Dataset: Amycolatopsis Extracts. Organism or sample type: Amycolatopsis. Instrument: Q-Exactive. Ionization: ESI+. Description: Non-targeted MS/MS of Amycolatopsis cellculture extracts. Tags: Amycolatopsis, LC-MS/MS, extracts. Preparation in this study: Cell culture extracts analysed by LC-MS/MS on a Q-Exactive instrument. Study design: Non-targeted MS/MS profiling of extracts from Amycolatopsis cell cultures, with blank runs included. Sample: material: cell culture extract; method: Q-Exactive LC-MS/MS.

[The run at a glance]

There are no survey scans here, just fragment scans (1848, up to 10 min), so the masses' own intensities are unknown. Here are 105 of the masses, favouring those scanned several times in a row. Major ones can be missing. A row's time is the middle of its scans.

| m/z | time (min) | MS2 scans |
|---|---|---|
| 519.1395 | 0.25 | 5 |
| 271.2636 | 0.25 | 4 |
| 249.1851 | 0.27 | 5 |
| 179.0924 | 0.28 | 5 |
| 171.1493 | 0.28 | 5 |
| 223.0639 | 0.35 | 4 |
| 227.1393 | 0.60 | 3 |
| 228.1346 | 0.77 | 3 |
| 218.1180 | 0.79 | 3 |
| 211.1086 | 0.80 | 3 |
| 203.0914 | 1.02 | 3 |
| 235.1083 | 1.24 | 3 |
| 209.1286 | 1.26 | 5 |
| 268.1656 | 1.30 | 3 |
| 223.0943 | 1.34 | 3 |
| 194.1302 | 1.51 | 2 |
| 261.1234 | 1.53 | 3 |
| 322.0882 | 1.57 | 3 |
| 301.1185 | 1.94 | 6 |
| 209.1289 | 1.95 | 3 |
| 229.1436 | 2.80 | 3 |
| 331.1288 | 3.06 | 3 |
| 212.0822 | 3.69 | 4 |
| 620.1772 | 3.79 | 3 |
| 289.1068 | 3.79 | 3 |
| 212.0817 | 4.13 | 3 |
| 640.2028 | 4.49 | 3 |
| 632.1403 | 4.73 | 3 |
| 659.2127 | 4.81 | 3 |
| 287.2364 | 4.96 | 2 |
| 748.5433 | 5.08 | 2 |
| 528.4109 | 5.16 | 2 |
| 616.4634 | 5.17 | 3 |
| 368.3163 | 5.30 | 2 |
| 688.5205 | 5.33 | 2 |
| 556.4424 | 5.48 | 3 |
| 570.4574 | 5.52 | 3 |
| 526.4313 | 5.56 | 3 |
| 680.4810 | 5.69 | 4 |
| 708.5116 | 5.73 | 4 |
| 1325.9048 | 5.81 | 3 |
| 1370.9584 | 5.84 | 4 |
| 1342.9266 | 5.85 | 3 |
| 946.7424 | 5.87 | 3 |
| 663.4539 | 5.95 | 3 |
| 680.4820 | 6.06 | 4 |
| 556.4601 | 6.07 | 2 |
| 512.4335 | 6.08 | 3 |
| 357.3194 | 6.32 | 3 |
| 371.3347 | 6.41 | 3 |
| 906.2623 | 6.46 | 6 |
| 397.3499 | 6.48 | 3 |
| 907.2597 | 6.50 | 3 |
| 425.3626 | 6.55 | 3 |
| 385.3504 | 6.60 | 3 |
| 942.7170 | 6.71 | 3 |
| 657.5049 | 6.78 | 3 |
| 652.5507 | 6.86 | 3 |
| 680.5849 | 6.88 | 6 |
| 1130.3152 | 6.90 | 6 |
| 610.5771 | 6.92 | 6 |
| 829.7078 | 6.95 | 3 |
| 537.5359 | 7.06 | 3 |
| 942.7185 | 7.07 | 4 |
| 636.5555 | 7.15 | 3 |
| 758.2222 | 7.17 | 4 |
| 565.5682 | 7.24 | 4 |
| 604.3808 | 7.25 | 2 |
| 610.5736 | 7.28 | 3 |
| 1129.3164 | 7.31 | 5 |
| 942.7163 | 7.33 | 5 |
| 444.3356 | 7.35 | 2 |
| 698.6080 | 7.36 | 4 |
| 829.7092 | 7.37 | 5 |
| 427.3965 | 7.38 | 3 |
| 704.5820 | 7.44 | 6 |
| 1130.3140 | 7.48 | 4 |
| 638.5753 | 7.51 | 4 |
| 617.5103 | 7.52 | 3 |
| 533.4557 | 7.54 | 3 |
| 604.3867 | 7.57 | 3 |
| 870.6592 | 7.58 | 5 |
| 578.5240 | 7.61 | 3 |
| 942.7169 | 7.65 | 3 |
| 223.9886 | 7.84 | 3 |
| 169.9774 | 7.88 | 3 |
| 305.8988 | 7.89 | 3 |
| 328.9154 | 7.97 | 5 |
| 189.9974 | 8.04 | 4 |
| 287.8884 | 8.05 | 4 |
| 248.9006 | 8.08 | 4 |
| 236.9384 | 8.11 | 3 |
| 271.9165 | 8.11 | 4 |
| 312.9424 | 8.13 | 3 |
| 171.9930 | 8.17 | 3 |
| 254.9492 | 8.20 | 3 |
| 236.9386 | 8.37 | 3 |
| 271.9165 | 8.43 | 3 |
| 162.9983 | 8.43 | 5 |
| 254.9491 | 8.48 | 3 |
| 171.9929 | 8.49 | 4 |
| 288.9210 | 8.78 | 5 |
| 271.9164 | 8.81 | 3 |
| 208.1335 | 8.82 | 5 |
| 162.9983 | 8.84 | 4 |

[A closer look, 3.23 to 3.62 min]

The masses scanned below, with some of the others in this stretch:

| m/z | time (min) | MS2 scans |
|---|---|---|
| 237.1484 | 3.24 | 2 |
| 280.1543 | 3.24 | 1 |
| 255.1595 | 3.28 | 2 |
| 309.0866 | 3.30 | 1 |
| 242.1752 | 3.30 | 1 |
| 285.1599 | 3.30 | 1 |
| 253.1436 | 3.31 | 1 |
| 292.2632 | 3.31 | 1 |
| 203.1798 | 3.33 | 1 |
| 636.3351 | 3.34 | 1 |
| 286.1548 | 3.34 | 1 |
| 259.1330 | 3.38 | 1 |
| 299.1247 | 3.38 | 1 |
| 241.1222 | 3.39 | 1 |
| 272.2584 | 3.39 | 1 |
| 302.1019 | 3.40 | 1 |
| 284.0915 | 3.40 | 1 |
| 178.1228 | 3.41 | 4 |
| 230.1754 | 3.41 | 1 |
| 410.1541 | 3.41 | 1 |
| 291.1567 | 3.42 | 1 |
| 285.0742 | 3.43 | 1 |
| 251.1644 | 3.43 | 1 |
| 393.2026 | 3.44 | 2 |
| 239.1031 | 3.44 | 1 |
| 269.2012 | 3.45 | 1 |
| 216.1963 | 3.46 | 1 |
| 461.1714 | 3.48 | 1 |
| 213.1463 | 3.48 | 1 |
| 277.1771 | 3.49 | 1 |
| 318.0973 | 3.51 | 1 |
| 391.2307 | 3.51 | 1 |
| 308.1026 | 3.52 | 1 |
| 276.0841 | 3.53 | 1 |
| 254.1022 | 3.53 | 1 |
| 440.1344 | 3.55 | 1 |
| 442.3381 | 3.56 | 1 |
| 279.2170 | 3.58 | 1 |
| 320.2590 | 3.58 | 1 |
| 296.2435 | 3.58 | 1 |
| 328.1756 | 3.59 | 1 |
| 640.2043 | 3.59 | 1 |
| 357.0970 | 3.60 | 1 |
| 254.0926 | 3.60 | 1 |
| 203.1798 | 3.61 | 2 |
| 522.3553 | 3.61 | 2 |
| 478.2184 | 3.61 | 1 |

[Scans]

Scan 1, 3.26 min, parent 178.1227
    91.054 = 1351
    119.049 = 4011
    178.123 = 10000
The ion is C11H16NO+.
Chance of each structure for C11H16NO [M]+:
- trimethyl(phenacyl)azanium, C[N+](C)(C)CC(=O)c1ccccc1 28%
- (2-formylphenyl)methyl-trimethylazanium, C[N+](C)(C)Cc1ccccc1C=O 18%
- [(E)-2-(4-hydroxyphenyl)ethenyl]-trimethylazanium, C[N+](C)(C)C=Cc1ccc(O)cc1 13%
- trimethyl-(4-methylbenzoyl)azanium, Cc1ccc(C(=O)[N+](C)(C)C)cc1 5%
- other 36%
Peak formulas, by exact mass:
- 178.123 precursor
- 119.049 C8H7O+ (C3H9N lost)
- 91.054 C7H7+ (C4H9NO lost)

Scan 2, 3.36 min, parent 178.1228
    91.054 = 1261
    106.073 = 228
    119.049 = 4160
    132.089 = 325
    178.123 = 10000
The ion is C11H16NO+.
Chance of each structure for C11H16NO [M]+:
- trimethyl(phenacyl)azanium, C[N+](C)(C)CC(=O)c1ccccc1 31%
- other 69%
Peak formulas, by exact mass:
- 178.123 precursor
- 119.049 C8H7O+ (C3H9N lost)
- 91.054 C7H7+ (C4H9NO lost)

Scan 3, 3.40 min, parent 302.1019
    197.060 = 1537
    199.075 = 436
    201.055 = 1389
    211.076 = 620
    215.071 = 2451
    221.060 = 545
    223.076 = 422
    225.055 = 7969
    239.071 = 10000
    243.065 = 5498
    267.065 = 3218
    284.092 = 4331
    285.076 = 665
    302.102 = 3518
Tentatively Nanaomycin C, CC1OC(CC(N)=O)CC2=C1C(=O)c1c(O)cccc1C2=O or a related isomer (C16H15NO5, [M+H]+).
Chance of each structure for C16H15NO5 [M+H]+:
- Nanaomycin C, CC1OC(CC(N)=O)CC2=C1C(=O)c1c(O)cccc1C2=O 25%
- other 75%
Peak formulas, by exact mass:
- 302.102 precursor
- 285.076 C16H13O5+ (NH3 lost)
- 284.092 C16H14NO4+ (H2O lost)
- 267.065 C16H11O4+ (H2O + NH3 lost)
- 243.065 C14H11O4+ (C2H5NO lost)
- 239.071 C15H11O3+ (CH5NO2 lost)
- 225.055 C14H9O3+ (C2H7NO2 lost)
- 223.076 C15H11O2+ (CH5NO3 lost)
- 221.060 C15H9O2+
- 215.071 C13H11O3+ (C3H5NO2 lost)
- 211.076 C14H11O2+ (C2H5NO3 lost)
- 201.055 C12H9O3+
- 199.075 C13H11O2+
- 197.060 C13H9O2+

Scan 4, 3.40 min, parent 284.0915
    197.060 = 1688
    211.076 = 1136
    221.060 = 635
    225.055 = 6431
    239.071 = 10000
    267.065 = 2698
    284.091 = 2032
Comes out with scan 3, and the two masses fit one molecule, C16H15NO5, as [M+H]+ there and [M+H-H2O]+ here. So this ion is probably C16H14NO4+.
Peak formulas, by exact mass:
- 284.091 precursor
- 267.065 C16H11O4+ (NH3 lost)
- 239.071 C15H11O3+ (CH3NO lost)
- 225.055 C14H9O3+ (C2H5NO lost)
- 221.060 C15H9O2+ (CH5NO2 lost)
- 211.076 C14H11O2+ (C2H3NO2 lost)
- 197.060 C13H9O2+ (C3H5NO2 lost)

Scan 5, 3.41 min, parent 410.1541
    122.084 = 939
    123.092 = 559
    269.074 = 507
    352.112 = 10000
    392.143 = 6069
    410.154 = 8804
Candidate ion formulas, none certain: C22H24N3O3S+, score 0.74. The first would be C22H23N3O3S as [M+H]+. If C22H24N3O3S+: fragments: 392.143 C22H22N3O2S+, 352.112 C19H18N3O2S+, 269.074 C15H13N2OS+, 123.092 C7H11N2+. Precursor loses H2O to 392.143.

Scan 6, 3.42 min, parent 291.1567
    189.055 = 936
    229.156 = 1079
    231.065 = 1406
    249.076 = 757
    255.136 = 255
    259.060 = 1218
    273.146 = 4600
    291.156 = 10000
Best ion formula, uncertain: C15H24NaO4+.
Peak formulas, by exact mass:
- 291.156 precursor
- 273.146 C15H22NaO3+ (H2O lost)
- 229.156 C14H22NaO+ (CH2O3 lost)

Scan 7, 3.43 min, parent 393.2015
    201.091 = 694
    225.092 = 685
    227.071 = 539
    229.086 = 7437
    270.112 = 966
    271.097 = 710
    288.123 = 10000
No annotation.

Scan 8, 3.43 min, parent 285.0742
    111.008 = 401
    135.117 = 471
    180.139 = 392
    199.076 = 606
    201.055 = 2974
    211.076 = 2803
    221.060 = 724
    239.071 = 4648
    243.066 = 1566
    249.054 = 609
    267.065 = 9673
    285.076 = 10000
Appears at about the same time as scan 3, and the two masses fit one molecule, C16H15NO5, as [M+H]+ there and [M+H-NH3]+ here. From this scan alone: [M+H]+, C16H12O5, Cc1cc(O)c2c(O)cccc2c1-c1cc(=O)cc(O)o1, 2-(4,5-dihydroxy-2-methylnaphthalen-1-yl)-6-hydroxypyran-4-one [level 2] The isomer Dehydromutactin (Cc1cc(O)c2c(O)cccc2c1-c1cc(O)cc(=O)o1) fits about as well.
Peak formulas, by exact mass:
- 285.076 precursor
- 267.065 C16H11O4+ (H2O lost)
- 249.054 C16H9O3+ (2 H2O lost)
- 243.066 C14H11O4+ (C2H2O lost)
- 239.071 C15H11O3+ (CH2O2 lost)
- 221.060 C15H9O2+ (CH2O2 + H2O lost)
- 211.076 C14H11O2+ (C2H2O3 lost)
- 201.055 C12H9O3+ (C4H4O2 lost)
- 199.076 C13H11O2+ (C3H2O3 lost)
- 111.008 C5H3O3+

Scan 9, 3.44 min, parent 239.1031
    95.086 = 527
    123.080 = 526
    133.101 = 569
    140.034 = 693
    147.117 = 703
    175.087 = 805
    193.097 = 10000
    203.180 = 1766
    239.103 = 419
Ion C11H15N2O4+, likely [M+H]+ of C11H14N2O4; structure open. Class: Carboxylic acids and derivatives.
Chance of each structure for C11H14N2O4 [M+H]+:
- CC(C)C(NC(=O)c1ncccc1O)C(=O)O (in silico) 19%
- CC(C)C(NC(=O)c1ccc[nH]c1=O)C(=O)O 5%
- CC(C)C(NC(=O)c1cccc(=O)[nH]1)C(=O)O 3%
- other 73%
Peak formulas, by exact mass:
- 239.103 precursor
- 193.097 C10H13N2O2+ (CH2O2 lost)
- 175.087 C10H11N2O+ (CH2O2 + H2O lost)
- 140.034 C6H6NO3+ (C5H9NO lost)
- 133.101 C10H13+
- 123.080 C8H11O+
- 95.086 C7H11+

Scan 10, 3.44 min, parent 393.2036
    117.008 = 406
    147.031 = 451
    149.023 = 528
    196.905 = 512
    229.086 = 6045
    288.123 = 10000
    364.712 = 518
Best ion formula, uncertain: C20H34KO5+. This ion alone may not settle the call. Much of the strong signal is not assigned to this ion.

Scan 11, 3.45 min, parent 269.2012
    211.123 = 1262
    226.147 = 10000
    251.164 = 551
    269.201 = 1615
Ion C18H25N2+, likely [M+H]+ of C18H24N2; structure open.
Chance of each structure for C18H24N2 [M+H]+:
- 4-N-phenyl-1-N,4-N-di(propan-2-yl)benzene-1,4-diamine, CC(C)Nc1ccc(N(c2ccccc2)C(C)C)cc1 20%
- N-propan-2-yl-4-[4-(propan-2-ylamino)phenyl]aniline, CC(C)Nc1ccc(-c2ccc(NC(C)C)cc2)cc1 3%
- other 77%
Peak formulas, by exact mass:
- 269.201 precursor
- 226.147 C15H18N2+•
- 211.123 C14H15N2+ (C4H10 lost)

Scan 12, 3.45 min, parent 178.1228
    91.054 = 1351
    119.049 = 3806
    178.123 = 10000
The ion is C11H16NO+.
Chance of each structure for C11H16NO [M]+:
- trimethyl(phenacyl)azanium, C[N+](C)(C)CC(=O)c1ccccc1 28%
- (2-formylphenyl)methyl-trimethylazanium, C[N+](C)(C)Cc1ccccc1C=O 18%
- [(E)-2-(4-hydroxyphenyl)ethenyl]-trimethylazanium, C[N+](C)(C)C=Cc1ccc(O)cc1 13%
- trimethyl-(4-methylbenzoyl)azanium, Cc1ccc(C(=O)[N+](C)(C)C)cc1 5%
- other 36%
Peak formulas, by exact mass:
- 178.123 precursor
- 119.049 C8H7O+ (C3H9N lost)
- 91.054 C7H7+ (C4H9NO lost)

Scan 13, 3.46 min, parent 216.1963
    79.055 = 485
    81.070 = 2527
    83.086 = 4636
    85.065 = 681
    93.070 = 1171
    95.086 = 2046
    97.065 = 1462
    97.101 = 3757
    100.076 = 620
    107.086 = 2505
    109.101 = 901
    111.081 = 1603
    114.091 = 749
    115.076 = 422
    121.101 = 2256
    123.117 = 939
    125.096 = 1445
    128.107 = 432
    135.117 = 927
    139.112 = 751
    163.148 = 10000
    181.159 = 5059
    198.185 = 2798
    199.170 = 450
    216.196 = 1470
The ion is C12H26NO2+.
Peak formulas, by exact mass:
- 216.196 precursor
- 199.170 C12H23O2+ (NH3 lost)
- 198.185 C12H24NO+ (H2O lost)
- 181.159 C12H21O+ (H2O + NH3 lost)
- 163.148 C12H19+ (2 H2O + NH3 lost)
- 139.112 C9H15O+
- 135.117 C10H15+
- 128.107 C7H14NO+ (C5H12O lost)
- 123.117 C9H15+
- 121.101 C9H13+
- 115.076 C6H11O2+
- 114.091 C6H12NO+
- 111.081 C7H11O+
- 109.101 C8H13+
- 107.086 C8H11+
- 100.076 C5H10NO+
- 97.101 C7H13+
- 97.065 C6H9O+
- 95.086 C7H11+
- 93.070 C7H9+
- 85.065 C5H9O+
- 83.086 C6H11+
- 81.070 C6H9+
- 79.055 C6H7+

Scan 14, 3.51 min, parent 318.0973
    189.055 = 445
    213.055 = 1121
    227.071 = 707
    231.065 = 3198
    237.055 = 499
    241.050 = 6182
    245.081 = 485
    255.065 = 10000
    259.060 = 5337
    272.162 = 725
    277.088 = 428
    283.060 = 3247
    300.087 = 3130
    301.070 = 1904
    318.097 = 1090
The ion is C16H16NO6+. Class: Isochromanequinones.
Peak formulas, by exact mass:
- 318.097 precursor
- 301.070 C16H13O6+ (NH3 lost)
- 300.087 C16H14NO5+ (H2O lost)
- 283.060 C16H11O5+ (H2O + NH3 lost)
- 259.060 C14H11O5+ (C2H5NO lost)
- 255.065 C15H11O4+ (CH5NO2 lost)
- 245.081 C14H13O4+ (C2H3NO2 lost)
- 241.050 C14H9O4+ (C2H7NO2 lost)
- 237.055 C15H9O3+
- 231.065 C13H11O4+ (C3H5NO2 lost)
- 227.071 C14H11O3+ (C2H5NO3 lost)
- 213.055 C13H9O3+
- 189.055 C11H9O3+

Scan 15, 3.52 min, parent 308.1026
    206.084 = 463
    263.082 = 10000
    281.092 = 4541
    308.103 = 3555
Ion C17H14N3O3+, likely [M+H]+ of C17H13N3O3; structure open.
Chance of each structure for C17H13N3O3 [M+H]+:
- Cc1ccc(O)c2[nH]c3c(C(N)=O)nc(-c4ccco4)cc3c12 28%
- N#CC1=C(N)OC2=C(C(=O)CCC2)C12C(=O)Nc1ccccc12 6%
- other 66%
Peak formulas, by exact mass:
- 308.103 precursor
- 281.092 C16H13N2O3+ (HCN lost)
- 263.082 C16H11N2O2+ (CH3NO lost)

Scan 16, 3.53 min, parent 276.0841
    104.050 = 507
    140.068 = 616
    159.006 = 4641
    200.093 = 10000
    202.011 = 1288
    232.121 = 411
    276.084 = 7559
Ion C12H15NNaO5+, likely [M+Na]+ of C12H15NO5; structure open.
Chance of each structure for C12H15NO5 [M+Na]+:
- 2-[(2,4-dihydroxybenzoyl)amino]-3-methylbutanoic acid, CC(C)C(NC(=O)c1ccc(O)cc1O)C(=O)O 13%
- other 87%
Peak formulas, by exact mass:
- 276.084 precursor
- 202.011 C8H5NNaO4+ (C4H10O lost)
- 200.093 C9H14NO4+ (C3HNaO lost)
- 159.006 C7H4NaO3+
- 140.068 C5H11NNaO2+
- 104.050 C7H6N+

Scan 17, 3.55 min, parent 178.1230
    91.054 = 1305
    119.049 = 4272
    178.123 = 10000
The ion is C11H16NO+.
Chance of each structure for C11H16NO [M]+:
- trimethyl(phenacyl)azanium, C[N+](C)(C)CC(=O)c1ccccc1 15%
- (2-formylphenyl)methyl-trimethylazanium, C[N+](C)(C)Cc1ccccc1C=O 5%
- other 80%
Peak formulas, by exact mass:
- 178.123 precursor
- 119.049 C8H7O+ (C3H9N lost)
- 91.054 C7H7+ (C4H9NO lost)

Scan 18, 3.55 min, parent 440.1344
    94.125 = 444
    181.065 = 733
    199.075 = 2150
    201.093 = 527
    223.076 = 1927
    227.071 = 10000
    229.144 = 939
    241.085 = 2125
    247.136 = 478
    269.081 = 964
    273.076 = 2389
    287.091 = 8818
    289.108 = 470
Candidate ion formulas, none certain: C23H22NO8+, score 0.57; C15H26N3O10S+, score 0.09. If C23H22NO8+: fragments: 289.108 C16H17O5+, 287.091 C16H15O5+, 273.076 C15H13O5+, 269.081 C16H13O4+, 241.085 C15H13O3+, 227.071 C14H11O3+, 223.076 C15H11O2+, 199.075 C13H11O2+, 181.065 C13H9O+.

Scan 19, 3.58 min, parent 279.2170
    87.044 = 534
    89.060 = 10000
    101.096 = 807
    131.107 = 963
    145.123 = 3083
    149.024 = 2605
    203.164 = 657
Ion C14H31O5+, likely [M+H]+ of C14H30O5; structure open. Class: Organooxygen compounds.
Chance of each structure for C14H30O5 [M+H]+:
- CCCCOCCOCCOCC(C)OCC(C)O (in silico) 10%
- CCCCOCCOCCOCCCOCCCO (in silico) 4%
- other 86%
Peak formulas, by exact mass:
- 203.164 C11H23O3+ (C3H8O2 lost)
- 145.123 C8H17O2+
- 131.107 C7H15O2+
- 101.096 C6H13O+
- 89.060 C4H9O2+
- 87.044 C4H7O2+

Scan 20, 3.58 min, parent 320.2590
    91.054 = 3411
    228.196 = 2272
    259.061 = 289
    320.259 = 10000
Ion C20H34NO2+, likely [M]+ of C20H34NO2; structure open. Class: Benzene and substituted derivatives.
Chance of each structure for C20H34NO2 [M]+:
- C[N+](C)(CCCCCCCCCCC(=O)O)Cc1ccccc1 (in silico) 17%
- other 83%
Peak formulas, by exact mass:
- 320.259 precursor
- 228.196 C13H26NO2+ (C7H8 lost)
- 91.054 C7H7+

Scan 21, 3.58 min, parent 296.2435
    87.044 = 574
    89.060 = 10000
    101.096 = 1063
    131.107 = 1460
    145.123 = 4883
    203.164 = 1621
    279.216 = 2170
Elutes with scan 19, and the two masses fit one molecule, C14H30O5, as [M+H]+ there and [M+NH4]+ here. So this ion is probably C14H34NO5+.
Peak formulas, by exact mass:
- 279.216 C14H31O5+ (NH3 lost)
- 203.164 C11H23O3+
- 145.123 C8H17O2+
- 131.107 C7H15O2+
- 101.096 C6H13O+
- 89.060 C4H9O2+
- 87.044 C4H7O2+

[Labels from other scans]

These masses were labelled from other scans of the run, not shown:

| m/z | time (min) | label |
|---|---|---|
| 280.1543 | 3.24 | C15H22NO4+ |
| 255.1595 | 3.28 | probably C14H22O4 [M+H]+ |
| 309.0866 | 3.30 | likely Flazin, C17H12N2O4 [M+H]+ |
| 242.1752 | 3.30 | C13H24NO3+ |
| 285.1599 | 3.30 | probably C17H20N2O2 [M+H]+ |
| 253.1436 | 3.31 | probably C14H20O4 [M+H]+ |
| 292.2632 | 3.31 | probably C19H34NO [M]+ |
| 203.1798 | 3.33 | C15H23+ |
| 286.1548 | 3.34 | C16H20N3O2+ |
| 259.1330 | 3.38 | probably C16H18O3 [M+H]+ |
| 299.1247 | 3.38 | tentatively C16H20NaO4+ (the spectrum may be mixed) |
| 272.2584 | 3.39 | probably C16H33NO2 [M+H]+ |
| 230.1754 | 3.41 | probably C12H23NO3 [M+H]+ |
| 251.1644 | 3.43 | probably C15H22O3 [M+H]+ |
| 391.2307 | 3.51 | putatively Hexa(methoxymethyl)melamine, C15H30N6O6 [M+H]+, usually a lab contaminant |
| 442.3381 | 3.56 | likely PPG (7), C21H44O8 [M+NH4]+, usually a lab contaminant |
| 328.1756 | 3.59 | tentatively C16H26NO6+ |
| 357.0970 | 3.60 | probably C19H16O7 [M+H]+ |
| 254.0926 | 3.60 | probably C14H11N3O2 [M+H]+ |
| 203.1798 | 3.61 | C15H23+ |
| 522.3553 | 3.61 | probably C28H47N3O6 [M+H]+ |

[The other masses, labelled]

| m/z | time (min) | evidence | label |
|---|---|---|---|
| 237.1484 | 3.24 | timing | probably [M+H-H2O]+ of the molecule that gives 255.1595 (C14H22O4) |
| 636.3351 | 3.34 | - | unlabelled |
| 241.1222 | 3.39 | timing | probably [M+H-H2O]+ of the molecule that gives 259.1330 (C16H18O3) |
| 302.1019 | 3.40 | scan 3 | tentatively Nanaomycin C or an isomer, C16H15NO5 [M+H]+ |
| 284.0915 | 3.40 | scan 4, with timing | probably [M+H-H2O]+ of the molecule that gives 302.1019 (tentatively Nanaomycin C or an isomer) |
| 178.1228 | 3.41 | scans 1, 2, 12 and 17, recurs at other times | C11H16NO+ (perhaps background, or a peak's tail) |
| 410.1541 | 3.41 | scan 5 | unlabelled |
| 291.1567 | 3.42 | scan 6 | tentatively C15H24NaO4+ |
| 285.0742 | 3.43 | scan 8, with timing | putatively 2-(4,5-dihydroxy-2-methylnaphthalen-1-yl)-6-hydroxypyran-4-one or an isomer, C16H12O5 [M+H]+, though it may just be [M+H-NH3]+ of the molecule that gives 302.1019 (tentatively Nanaomycin C or an isomer) |
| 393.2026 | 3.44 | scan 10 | tentatively C20H34KO5+ (the spectrum may be mixed) |
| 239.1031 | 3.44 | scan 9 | probably C11H14N2O4 [M+H]+ |
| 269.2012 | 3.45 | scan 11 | probably C18H24N2 [M+H]+ |
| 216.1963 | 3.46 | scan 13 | C12H26NO2+ |
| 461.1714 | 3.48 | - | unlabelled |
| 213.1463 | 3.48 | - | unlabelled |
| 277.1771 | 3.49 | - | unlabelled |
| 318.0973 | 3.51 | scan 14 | C16H16NO6+ |
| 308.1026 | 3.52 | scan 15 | probably C17H13N3O3 [M+H]+ |
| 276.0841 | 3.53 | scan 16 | probably C12H15NO5 [M+Na]+ |
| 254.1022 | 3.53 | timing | probably [M+H]+ of the molecule that gives 276.0841 (C12H15NO5) |
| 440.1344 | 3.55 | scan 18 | unlabelled |
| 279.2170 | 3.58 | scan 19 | probably C14H30O5 [M+H]+ |
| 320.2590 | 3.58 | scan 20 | probably C20H34NO2 [M]+ |
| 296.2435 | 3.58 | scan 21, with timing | probably [M+NH4]+ of the molecule that gives 279.2170 (C14H30O5) |
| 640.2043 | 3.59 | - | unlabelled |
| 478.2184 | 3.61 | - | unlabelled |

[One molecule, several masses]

- At 3.28 min, 2 masses probably come from one molecule, C14H22O4: 255.1595 [M+H]+ and 237.1484 [M+H-H2O]+.
- At 3.38 min, 2 masses probably come from one molecule, C16H18O3: 259.1330 [M+H]+ and 241.1222 [M+H-H2O]+.
- At 3.40 min, 2 masses probably come from one molecule, tentatively Nanaomycin C or an isomer (C16H15NO5): 302.1019 [M+H]+ and 284.0915 [M+H-H2O]+.
- At 3.53 min, 2 masses probably come from one molecule, C12H15NO5: 276.0841 [M+Na]+ and 254.1022 [M+H]+.
- At 3.58 min, 2 masses probably come from one molecule, C14H30O5: 279.2170 [M+H]+ and 296.2435 [M+NH4]+.